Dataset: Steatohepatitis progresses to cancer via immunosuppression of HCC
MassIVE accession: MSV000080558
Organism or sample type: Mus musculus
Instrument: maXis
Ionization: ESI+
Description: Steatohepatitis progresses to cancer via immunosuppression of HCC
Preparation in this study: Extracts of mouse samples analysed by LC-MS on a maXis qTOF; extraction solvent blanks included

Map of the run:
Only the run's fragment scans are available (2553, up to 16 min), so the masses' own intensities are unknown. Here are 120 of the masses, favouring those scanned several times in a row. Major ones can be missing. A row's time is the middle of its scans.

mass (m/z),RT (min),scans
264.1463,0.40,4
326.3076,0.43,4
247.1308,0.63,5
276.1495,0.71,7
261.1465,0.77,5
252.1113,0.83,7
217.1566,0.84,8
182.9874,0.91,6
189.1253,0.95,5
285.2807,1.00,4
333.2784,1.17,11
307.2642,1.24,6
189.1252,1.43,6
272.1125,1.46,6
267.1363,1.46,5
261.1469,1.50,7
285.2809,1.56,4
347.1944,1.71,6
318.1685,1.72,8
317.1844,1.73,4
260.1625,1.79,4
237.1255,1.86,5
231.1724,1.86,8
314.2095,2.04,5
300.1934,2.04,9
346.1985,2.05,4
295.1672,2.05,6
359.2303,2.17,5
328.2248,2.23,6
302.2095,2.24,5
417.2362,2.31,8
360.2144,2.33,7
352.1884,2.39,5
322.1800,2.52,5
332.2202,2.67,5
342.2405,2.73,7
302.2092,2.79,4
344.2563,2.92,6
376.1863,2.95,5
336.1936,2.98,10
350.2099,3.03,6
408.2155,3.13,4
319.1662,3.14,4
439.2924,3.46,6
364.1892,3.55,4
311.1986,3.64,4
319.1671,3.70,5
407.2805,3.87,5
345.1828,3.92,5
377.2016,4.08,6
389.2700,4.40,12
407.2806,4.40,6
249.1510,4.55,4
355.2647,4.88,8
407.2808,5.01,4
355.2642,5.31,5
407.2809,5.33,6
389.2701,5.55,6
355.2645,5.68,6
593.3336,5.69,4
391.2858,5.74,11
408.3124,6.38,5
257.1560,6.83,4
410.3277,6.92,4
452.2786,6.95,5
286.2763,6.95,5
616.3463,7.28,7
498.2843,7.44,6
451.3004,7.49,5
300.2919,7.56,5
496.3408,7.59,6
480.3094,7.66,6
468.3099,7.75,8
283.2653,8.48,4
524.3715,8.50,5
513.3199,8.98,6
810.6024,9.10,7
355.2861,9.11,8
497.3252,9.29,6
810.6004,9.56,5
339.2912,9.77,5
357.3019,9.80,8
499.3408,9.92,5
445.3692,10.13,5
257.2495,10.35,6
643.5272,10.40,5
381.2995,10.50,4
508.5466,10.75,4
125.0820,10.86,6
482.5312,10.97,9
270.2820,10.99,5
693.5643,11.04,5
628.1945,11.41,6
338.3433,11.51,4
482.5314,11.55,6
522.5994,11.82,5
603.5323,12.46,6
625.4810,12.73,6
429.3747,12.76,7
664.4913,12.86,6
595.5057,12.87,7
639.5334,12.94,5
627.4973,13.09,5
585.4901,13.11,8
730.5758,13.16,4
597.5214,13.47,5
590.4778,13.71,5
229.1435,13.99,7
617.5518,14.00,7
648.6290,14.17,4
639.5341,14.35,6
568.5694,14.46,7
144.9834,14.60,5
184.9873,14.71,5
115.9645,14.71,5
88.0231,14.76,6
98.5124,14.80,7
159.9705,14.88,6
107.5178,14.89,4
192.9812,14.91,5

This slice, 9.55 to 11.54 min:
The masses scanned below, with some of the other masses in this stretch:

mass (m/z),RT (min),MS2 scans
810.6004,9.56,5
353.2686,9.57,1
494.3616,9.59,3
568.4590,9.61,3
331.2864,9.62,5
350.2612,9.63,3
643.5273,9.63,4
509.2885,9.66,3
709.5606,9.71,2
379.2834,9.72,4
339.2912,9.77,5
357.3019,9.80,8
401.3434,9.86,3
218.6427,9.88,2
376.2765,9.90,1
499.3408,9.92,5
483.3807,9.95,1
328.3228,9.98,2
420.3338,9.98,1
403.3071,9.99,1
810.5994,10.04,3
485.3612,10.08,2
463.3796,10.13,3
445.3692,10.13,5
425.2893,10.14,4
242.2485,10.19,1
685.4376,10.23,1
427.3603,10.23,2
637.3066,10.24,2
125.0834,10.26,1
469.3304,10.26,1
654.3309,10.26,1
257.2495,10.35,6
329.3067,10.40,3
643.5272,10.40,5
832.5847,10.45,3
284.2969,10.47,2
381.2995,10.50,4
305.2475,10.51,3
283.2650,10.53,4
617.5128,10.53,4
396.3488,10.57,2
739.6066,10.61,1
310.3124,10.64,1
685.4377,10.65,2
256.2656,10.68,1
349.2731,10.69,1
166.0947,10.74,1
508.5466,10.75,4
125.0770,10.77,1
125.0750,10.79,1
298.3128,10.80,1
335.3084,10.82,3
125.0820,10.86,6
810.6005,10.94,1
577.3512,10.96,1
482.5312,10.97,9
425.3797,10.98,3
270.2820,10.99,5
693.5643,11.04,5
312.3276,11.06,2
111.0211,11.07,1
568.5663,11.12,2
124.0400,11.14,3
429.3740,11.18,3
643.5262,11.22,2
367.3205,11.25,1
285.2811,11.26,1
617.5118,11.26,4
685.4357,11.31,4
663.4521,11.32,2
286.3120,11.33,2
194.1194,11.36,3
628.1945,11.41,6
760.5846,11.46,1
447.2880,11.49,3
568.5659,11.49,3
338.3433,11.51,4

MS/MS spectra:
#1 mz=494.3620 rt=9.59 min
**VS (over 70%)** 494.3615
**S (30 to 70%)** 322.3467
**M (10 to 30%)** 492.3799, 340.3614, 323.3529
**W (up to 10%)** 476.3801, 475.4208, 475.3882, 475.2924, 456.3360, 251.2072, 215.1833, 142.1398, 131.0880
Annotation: Ion formula C25H53NO6P+; adduct and structure open. This scan alone may not settle the call.

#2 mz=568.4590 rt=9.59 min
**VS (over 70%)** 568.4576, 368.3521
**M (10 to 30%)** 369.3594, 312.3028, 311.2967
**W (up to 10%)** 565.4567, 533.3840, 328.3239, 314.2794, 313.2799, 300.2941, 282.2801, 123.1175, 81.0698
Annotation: Likely formula C33H61NO6 ([M+H]+, ion C33H62NO6+). This scan alone may not settle the call.
Possible structures for C33H61NO6 [M+H]+ (probability):
CCCCCCCCCCCCCCCCCC(=O)OCCN1C(C)(C)CC(OC(=O)CCC(=O)O)CC1(C)C (in silico) 15%
something else 85%
Peak assignments:
568.4576 precursor
368.3521 C23H46NO2+
328.3239 C20H42NO2+
311.2967 C20H39O2+
300.2941 C18H38NO2+
282.2801 C18H36NO+
123.1175 C9H15+
81.0698 C6H9+

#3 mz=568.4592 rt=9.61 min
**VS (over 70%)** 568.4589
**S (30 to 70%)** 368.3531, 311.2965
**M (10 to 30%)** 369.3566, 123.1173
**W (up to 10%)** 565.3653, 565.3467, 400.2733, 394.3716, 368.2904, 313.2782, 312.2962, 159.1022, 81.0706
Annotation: Likely formula C33H61NO6 ([M+H]+, ion C33H62NO6+).
Possible structures for C33H61NO6 [M+H]+ (probability):
CCCCCCCCCCCCCCCCCC(=O)OCCN1C(C)(C)CC(OC(=O)CCC(=O)O)CC1(C)C (in silico) 21%
something else 79%
Peak assignments:
568.4589 precursor
400.2733 C21H38NO6+
394.3716 C25H48NO2+
368.3531 C23H46NO2+
313.2782 C19H37O3+
311.2965 C20H39O2+
159.1022 C8H15O3+
123.1173 C9H15+
81.0706 C6H9+

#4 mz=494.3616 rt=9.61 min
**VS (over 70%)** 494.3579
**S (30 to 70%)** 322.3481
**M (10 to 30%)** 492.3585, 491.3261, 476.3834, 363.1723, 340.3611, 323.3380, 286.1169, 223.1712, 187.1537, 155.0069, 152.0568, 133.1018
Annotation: Ion formula C25H53NO6P+; adduct and structure open. This scan alone may not settle the call.

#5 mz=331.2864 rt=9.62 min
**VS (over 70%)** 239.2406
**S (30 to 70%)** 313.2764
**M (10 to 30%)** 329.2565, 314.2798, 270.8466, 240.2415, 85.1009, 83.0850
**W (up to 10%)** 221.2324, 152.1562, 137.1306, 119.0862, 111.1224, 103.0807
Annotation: Ion formula C19H39O4+; adduct and structure open. Much of the strong signal is not assigned to this ion.

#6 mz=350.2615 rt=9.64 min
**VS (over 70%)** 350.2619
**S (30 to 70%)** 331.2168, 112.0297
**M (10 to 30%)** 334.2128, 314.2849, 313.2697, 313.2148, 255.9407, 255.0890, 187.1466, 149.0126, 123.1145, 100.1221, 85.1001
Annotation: Mass differences fit HCl to 314.2849. Low-mass fragments fit 85.1001 C6H13+.

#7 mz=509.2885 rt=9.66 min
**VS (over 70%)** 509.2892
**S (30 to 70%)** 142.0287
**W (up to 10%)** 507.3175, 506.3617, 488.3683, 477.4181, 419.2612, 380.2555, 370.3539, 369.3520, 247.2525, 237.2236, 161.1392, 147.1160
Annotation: Best ion formula, uncertain: C29H42NaO6+. This scan alone may not settle the call.

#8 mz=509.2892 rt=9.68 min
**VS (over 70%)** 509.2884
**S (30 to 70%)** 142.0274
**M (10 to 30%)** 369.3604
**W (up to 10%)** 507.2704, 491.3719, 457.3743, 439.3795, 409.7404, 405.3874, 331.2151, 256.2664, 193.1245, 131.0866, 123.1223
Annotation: Best ion formula, uncertain: C29H42NaO6+. This scan alone may not settle the call.
Peak assignments:
509.2884 precursor
331.2151 C17H31O6+
193.1245 C12H17O2+
131.0866 C10H11+

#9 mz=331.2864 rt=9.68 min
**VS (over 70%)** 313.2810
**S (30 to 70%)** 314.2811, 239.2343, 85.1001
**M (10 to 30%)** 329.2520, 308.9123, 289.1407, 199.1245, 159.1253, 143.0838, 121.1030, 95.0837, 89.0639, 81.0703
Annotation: Ion formula C19H39O4+; adduct and structure open. Much of the strong signal is not assigned to this ion.

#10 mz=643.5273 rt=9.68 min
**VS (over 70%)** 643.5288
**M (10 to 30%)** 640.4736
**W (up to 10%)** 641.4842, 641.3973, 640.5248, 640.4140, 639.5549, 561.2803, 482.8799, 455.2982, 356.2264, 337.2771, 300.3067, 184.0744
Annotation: No confident match or formula.

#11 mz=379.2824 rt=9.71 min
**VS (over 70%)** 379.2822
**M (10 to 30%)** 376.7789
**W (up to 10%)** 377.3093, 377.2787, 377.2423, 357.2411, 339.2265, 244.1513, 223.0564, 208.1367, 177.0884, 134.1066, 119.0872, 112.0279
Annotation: Ion formula C21H40NaO4+; adduct and structure open. Another ion of the same compound would help confirm this.

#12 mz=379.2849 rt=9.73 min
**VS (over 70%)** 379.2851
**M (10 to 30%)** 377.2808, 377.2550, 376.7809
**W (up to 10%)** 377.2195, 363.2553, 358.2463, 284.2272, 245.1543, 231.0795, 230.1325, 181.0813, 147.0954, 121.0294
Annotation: Ion formula C21H40NaO4+; adduct and structure open. Another ion of the same compound would help confirm this.

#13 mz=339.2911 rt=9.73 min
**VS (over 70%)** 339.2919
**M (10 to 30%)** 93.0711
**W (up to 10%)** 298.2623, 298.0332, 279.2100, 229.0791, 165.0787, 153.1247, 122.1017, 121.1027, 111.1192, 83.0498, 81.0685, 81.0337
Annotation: Best ion formula, uncertain: C21H39O3+.

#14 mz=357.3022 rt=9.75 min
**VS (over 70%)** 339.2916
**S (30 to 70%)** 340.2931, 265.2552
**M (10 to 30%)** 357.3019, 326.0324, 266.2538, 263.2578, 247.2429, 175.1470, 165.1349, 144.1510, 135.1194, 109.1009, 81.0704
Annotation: Ion formula C21H41O4+; adduct and structure open.
Peak assignments:
357.3019 precursor
339.2916 C21H39O3+ (H2O lost)
265.2552 C18H33O+ (C3H8O3 lost)
247.2429 C18H31+
175.1470 C13H19+
109.1009 C8H13+
81.0704 C6H9+

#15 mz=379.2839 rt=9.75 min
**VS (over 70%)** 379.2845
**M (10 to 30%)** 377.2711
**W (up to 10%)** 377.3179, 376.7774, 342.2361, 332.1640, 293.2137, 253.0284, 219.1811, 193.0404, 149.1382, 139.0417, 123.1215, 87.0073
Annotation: Low-mass fragments fit 149.1382 C5H17N4O+, 87.0073 C3H3O3+.

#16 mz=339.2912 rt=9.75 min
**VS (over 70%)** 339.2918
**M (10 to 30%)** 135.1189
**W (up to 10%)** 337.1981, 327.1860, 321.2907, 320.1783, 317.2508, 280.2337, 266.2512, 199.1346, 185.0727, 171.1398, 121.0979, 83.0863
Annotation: Best ion formula, uncertain: C21H39O3+.

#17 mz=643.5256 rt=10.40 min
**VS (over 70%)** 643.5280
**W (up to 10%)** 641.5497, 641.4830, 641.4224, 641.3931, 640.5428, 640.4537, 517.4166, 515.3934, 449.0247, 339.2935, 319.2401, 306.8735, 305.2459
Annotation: Best ion formula, uncertain: C41H71O5+. This scan alone may not settle the call.

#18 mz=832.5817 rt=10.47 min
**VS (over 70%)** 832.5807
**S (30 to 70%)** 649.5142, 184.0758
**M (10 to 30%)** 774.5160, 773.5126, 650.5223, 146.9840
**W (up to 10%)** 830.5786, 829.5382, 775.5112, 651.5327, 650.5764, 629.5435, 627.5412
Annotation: Best ion formula, uncertain: C46H84NNaO8P+.
Peak assignments:
832.5807 precursor
773.5126 C43H75NaO8P+ (C3H9N lost)

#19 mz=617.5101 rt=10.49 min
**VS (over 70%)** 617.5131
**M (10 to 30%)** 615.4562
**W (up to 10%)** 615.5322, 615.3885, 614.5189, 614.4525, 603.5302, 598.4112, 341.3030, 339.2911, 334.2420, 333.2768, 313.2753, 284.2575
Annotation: No annotation.

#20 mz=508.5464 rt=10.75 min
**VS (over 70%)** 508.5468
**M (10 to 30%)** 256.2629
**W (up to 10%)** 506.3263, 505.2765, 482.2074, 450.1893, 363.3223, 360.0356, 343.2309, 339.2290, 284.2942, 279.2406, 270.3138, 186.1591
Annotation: Best ion formula, uncertain: C34H70NO+.

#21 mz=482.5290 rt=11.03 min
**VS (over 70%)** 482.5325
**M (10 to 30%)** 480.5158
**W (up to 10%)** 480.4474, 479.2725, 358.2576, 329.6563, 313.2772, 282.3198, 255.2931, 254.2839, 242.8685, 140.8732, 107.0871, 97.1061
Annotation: Low-mass fragments fit 107.0871 C8H11+. Candidate ion formulas, none certain: C32H68NO+ 0.12.

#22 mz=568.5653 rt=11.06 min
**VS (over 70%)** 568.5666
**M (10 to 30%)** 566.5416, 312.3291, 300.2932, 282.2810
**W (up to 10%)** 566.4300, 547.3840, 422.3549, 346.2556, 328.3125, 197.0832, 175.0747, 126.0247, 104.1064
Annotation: Best ion formula, uncertain: C36H74NO3+. This scan alone may not settle the call.

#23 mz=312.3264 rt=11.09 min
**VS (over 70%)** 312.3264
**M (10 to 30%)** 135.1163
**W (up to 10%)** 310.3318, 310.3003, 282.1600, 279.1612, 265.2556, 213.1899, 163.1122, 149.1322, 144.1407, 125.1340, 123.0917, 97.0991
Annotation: Best ion formula, uncertain: C20H42NO+. This scan alone may not settle the call.

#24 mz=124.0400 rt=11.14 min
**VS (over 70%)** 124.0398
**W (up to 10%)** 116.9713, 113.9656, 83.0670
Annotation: Best ion formula, uncertain: C6H6NO2+.

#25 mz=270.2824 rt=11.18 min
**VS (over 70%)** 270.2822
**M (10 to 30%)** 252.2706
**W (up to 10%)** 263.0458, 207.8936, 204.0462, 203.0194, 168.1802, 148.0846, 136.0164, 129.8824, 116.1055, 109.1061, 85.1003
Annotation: Best ion formula, uncertain: C17H36NO+.

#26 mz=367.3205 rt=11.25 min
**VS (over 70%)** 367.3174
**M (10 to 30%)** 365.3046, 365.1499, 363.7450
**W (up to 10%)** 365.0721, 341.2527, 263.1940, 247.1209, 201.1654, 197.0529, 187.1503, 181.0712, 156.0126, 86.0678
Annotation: Best ion formula, uncertain: C21H44NaO3+. This scan alone may not settle the call.

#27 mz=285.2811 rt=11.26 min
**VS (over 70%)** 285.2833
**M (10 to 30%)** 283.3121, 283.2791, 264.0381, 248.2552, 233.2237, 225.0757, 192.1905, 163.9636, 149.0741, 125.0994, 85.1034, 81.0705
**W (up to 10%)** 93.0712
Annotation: Best ion formula, uncertain: C18H37O2+. This scan alone may not settle the call.

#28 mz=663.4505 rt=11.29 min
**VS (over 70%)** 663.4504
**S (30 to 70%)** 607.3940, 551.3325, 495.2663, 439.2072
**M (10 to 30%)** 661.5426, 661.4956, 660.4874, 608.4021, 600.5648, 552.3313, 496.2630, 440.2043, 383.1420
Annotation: Likely formula C42H63O4P ([M+H]+, ion C42H64O4P+). This scan alone may not settle the call.
Possible structures for C42H63O4P [M+H]+ (probability):
Tris(2,4-di-tert-butylphenyl)phosphate, CC(C)(C)c1ccc(OP(=O)(Oc2ccc(C(C)(C)C)cc2C(C)(C)C)Oc2ccc(C(C)(C)C)cc2C(C)(C)C)c(C(C)(C)C)c1 26%
tris(2,6-ditert-butylphenyl) phosphate, CC(C)(C)c1cccc(C(C)(C)C)c1OP(=O)(Oc1c(C(C)(C)C)cccc1C(C)(C)C)Oc1c(C(C)(C)C)cccc1C(C)(C)C 5%
tris(2,5-ditert-butylphenyl) phosphate, CC(C)(C)c1ccc(C(C)(C)C)c(OP(=O)(Oc2cc(C(C)(C)C)ccc2C(C)(C)C)Oc2cc(C(C)(C)C)ccc2C(C)(C)C)c1 3%
something else 66%
Peak assignments:
663.4504 precursor
607.3940 C38H56O4P+ (C4H8 lost)
551.3325 C34H48O4P+
495.2663 C30H40O4P+
439.2072 C26H32O4P+
383.1420 C22H24O4P+

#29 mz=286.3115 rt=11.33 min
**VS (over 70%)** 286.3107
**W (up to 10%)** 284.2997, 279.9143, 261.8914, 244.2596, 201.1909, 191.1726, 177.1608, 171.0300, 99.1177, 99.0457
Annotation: Best ion formula, uncertain: C18H40NO+. This scan alone may not settle the call.

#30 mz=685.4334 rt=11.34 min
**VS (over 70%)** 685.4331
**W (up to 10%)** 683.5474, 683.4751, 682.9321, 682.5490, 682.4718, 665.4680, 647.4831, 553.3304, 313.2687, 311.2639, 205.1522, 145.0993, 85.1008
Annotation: Elutes with scan 28, and together they fit one molecule, C42H63O4P, as [M+H]+ there and [M+Na]+ here. The ion is then C42H63NaO4P+.

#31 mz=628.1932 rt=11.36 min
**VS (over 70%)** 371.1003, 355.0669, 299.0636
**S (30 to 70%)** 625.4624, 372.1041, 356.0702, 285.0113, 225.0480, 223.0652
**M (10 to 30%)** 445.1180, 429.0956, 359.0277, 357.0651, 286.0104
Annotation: Reads as siloxane background ion.

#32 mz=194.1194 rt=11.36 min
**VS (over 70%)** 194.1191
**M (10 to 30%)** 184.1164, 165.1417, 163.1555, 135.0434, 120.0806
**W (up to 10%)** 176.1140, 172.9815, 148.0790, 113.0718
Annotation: Likely formula C11H15NO2 ([M+H]+, ion C11H16NO2+).

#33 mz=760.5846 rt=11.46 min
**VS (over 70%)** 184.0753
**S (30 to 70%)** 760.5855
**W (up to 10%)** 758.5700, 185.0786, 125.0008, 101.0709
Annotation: Best ion formula, uncertain: C42H83NO8P+. This scan alone may not settle the call.

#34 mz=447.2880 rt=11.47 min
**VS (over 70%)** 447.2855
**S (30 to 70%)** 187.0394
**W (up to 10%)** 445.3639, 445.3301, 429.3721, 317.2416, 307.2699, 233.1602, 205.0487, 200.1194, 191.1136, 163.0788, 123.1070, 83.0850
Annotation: Best ion formula, uncertain: C28H40NaO3+. Another ion of the same compound would help confirm this.

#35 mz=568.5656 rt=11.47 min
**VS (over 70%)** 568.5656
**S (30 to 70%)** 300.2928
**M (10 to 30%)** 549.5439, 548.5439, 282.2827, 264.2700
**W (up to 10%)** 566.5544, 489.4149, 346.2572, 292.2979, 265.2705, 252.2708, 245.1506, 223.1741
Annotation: Ion formula C36H74NO3+; adduct and structure open. This scan alone may not settle the call.

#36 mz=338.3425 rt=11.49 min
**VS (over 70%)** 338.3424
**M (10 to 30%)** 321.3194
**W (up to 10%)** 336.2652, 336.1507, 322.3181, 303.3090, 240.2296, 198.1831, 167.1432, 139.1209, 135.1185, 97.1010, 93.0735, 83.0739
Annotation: A weak lead: FA 22:1 amide, C22H43NO, [M+H]+.
Peak assignments:
338.3424 precursor
321.3194 C22H41O+ (NH3 lost)
303.3090 C22H39+ (H2O + NH3 lost)
167.1432 C11H19O+
135.1185 C10H15+
97.1010 C7H13+

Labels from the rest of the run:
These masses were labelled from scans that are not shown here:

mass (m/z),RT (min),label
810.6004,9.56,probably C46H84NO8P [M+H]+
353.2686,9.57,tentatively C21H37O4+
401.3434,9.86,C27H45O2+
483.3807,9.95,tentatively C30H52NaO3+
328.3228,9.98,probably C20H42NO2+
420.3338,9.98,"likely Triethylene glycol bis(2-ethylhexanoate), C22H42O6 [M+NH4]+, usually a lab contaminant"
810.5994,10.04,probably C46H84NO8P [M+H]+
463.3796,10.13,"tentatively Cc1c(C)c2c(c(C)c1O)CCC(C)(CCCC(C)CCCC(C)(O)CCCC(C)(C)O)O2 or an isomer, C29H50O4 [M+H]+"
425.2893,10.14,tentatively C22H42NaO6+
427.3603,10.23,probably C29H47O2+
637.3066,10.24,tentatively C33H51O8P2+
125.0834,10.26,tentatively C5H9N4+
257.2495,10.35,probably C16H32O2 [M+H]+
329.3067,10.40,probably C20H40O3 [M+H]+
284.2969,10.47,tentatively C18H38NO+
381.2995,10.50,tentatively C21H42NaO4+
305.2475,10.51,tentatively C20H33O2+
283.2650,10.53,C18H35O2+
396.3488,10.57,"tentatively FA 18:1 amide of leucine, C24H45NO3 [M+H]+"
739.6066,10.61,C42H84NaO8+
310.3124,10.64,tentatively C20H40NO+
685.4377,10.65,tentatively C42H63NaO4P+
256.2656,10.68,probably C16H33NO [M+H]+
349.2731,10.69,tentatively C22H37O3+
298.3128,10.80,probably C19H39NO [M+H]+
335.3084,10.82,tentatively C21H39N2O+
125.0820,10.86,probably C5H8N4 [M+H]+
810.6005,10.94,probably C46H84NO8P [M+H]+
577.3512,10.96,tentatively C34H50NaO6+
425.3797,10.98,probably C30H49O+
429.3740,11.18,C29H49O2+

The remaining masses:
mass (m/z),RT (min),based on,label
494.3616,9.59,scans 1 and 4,probably C25H53NO6P+
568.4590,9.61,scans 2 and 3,probably C33H61NO6 [M+H]+
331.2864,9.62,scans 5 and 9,probably C19H39O4+ (the spectrum may be mixed)
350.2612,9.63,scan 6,unassigned
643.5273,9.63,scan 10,unassigned
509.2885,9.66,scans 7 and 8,tentatively C29H42NaO6+
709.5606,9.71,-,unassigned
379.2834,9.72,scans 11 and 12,probably C21H40NaO4+
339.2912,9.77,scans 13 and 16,tentatively C21H39O3+
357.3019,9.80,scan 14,C21H41O4+
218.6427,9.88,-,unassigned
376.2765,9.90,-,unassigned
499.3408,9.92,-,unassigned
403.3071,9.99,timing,"probably [M+H]+ of the molecule that gives 420.3338 (likely Triethylene glycol bis(2-ethylhexanoate)), usually a lab contaminant"
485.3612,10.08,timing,probably [M+Na]+ of the molecule that gives 463.3796 (C29H50O4)
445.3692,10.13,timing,probably [M+H-H2O]+ of the molecule that gives 463.3796 (C29H50O4)
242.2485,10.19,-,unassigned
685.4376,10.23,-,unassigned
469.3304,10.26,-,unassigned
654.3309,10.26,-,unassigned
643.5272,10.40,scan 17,tentatively C41H71O5+
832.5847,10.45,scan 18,tentatively C46H84NNaO8P+
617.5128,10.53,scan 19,unassigned
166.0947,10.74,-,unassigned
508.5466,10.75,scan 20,tentatively C34H70NO+
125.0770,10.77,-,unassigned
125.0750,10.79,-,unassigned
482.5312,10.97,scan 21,unassigned
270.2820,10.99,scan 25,tentatively C17H36NO+
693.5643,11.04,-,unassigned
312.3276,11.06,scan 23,tentatively C20H42NO+
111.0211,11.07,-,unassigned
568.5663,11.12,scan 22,tentatively C36H74NO3+
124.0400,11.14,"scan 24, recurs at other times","tentatively C6H6NO2+ (perhaps background, or a peak's tail)"
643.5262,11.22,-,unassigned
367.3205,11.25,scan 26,tentatively C21H44NaO3+
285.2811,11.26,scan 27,tentatively C18H37O2+
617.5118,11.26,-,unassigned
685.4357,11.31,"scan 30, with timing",probably [M+Na]+ of the molecule that gives 663.4521 (C42H63O4P)
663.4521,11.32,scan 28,probably C42H63O4P [M+H]+
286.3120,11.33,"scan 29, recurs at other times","tentatively C18H40NO+ (perhaps background, or a peak's tail)"
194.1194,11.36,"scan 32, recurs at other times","probably C11H15NO2 [M+H]+ (perhaps background, or a peak's tail)"
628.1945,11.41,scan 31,probably a siloxane background ion
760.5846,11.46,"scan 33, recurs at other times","tentatively C42H83NO8P+ (perhaps background, or a peak's tail)"
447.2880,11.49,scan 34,tentatively C28H40NaO3+
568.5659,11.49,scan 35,probably C36H74NO3+
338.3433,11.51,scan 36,"tentatively FA 22:1 amide, C22H43NO [M+H]+, usually a lab contaminant"

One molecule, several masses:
- At 9.98 min, 2 masses probably come from one molecule, likely Triethylene glycol bis(2-ethylhexanoate) (C22H42O6), usually a lab contaminant: 420.3338 [M+NH4]+ and 403.3071 [M+H]+.
- At 10.13 min, 3 masses probably come from one molecule, tentatively Cc1c(C)c2c(c(C)c1O)CCC(C)(CCCC(C)CCCC(C)(O)CCCC(C)(C)O)O2 or an isomer (C29H50O4): 463.3796 [M+H]+, 485.3612 [M+Na]+ and 445.3692 [M+H-H2O]+.
- At 11.32 min, 2 masses probably come from one molecule, C42H63O4P: 663.4521 [M+H]+ and 685.4357 [M+Na]+.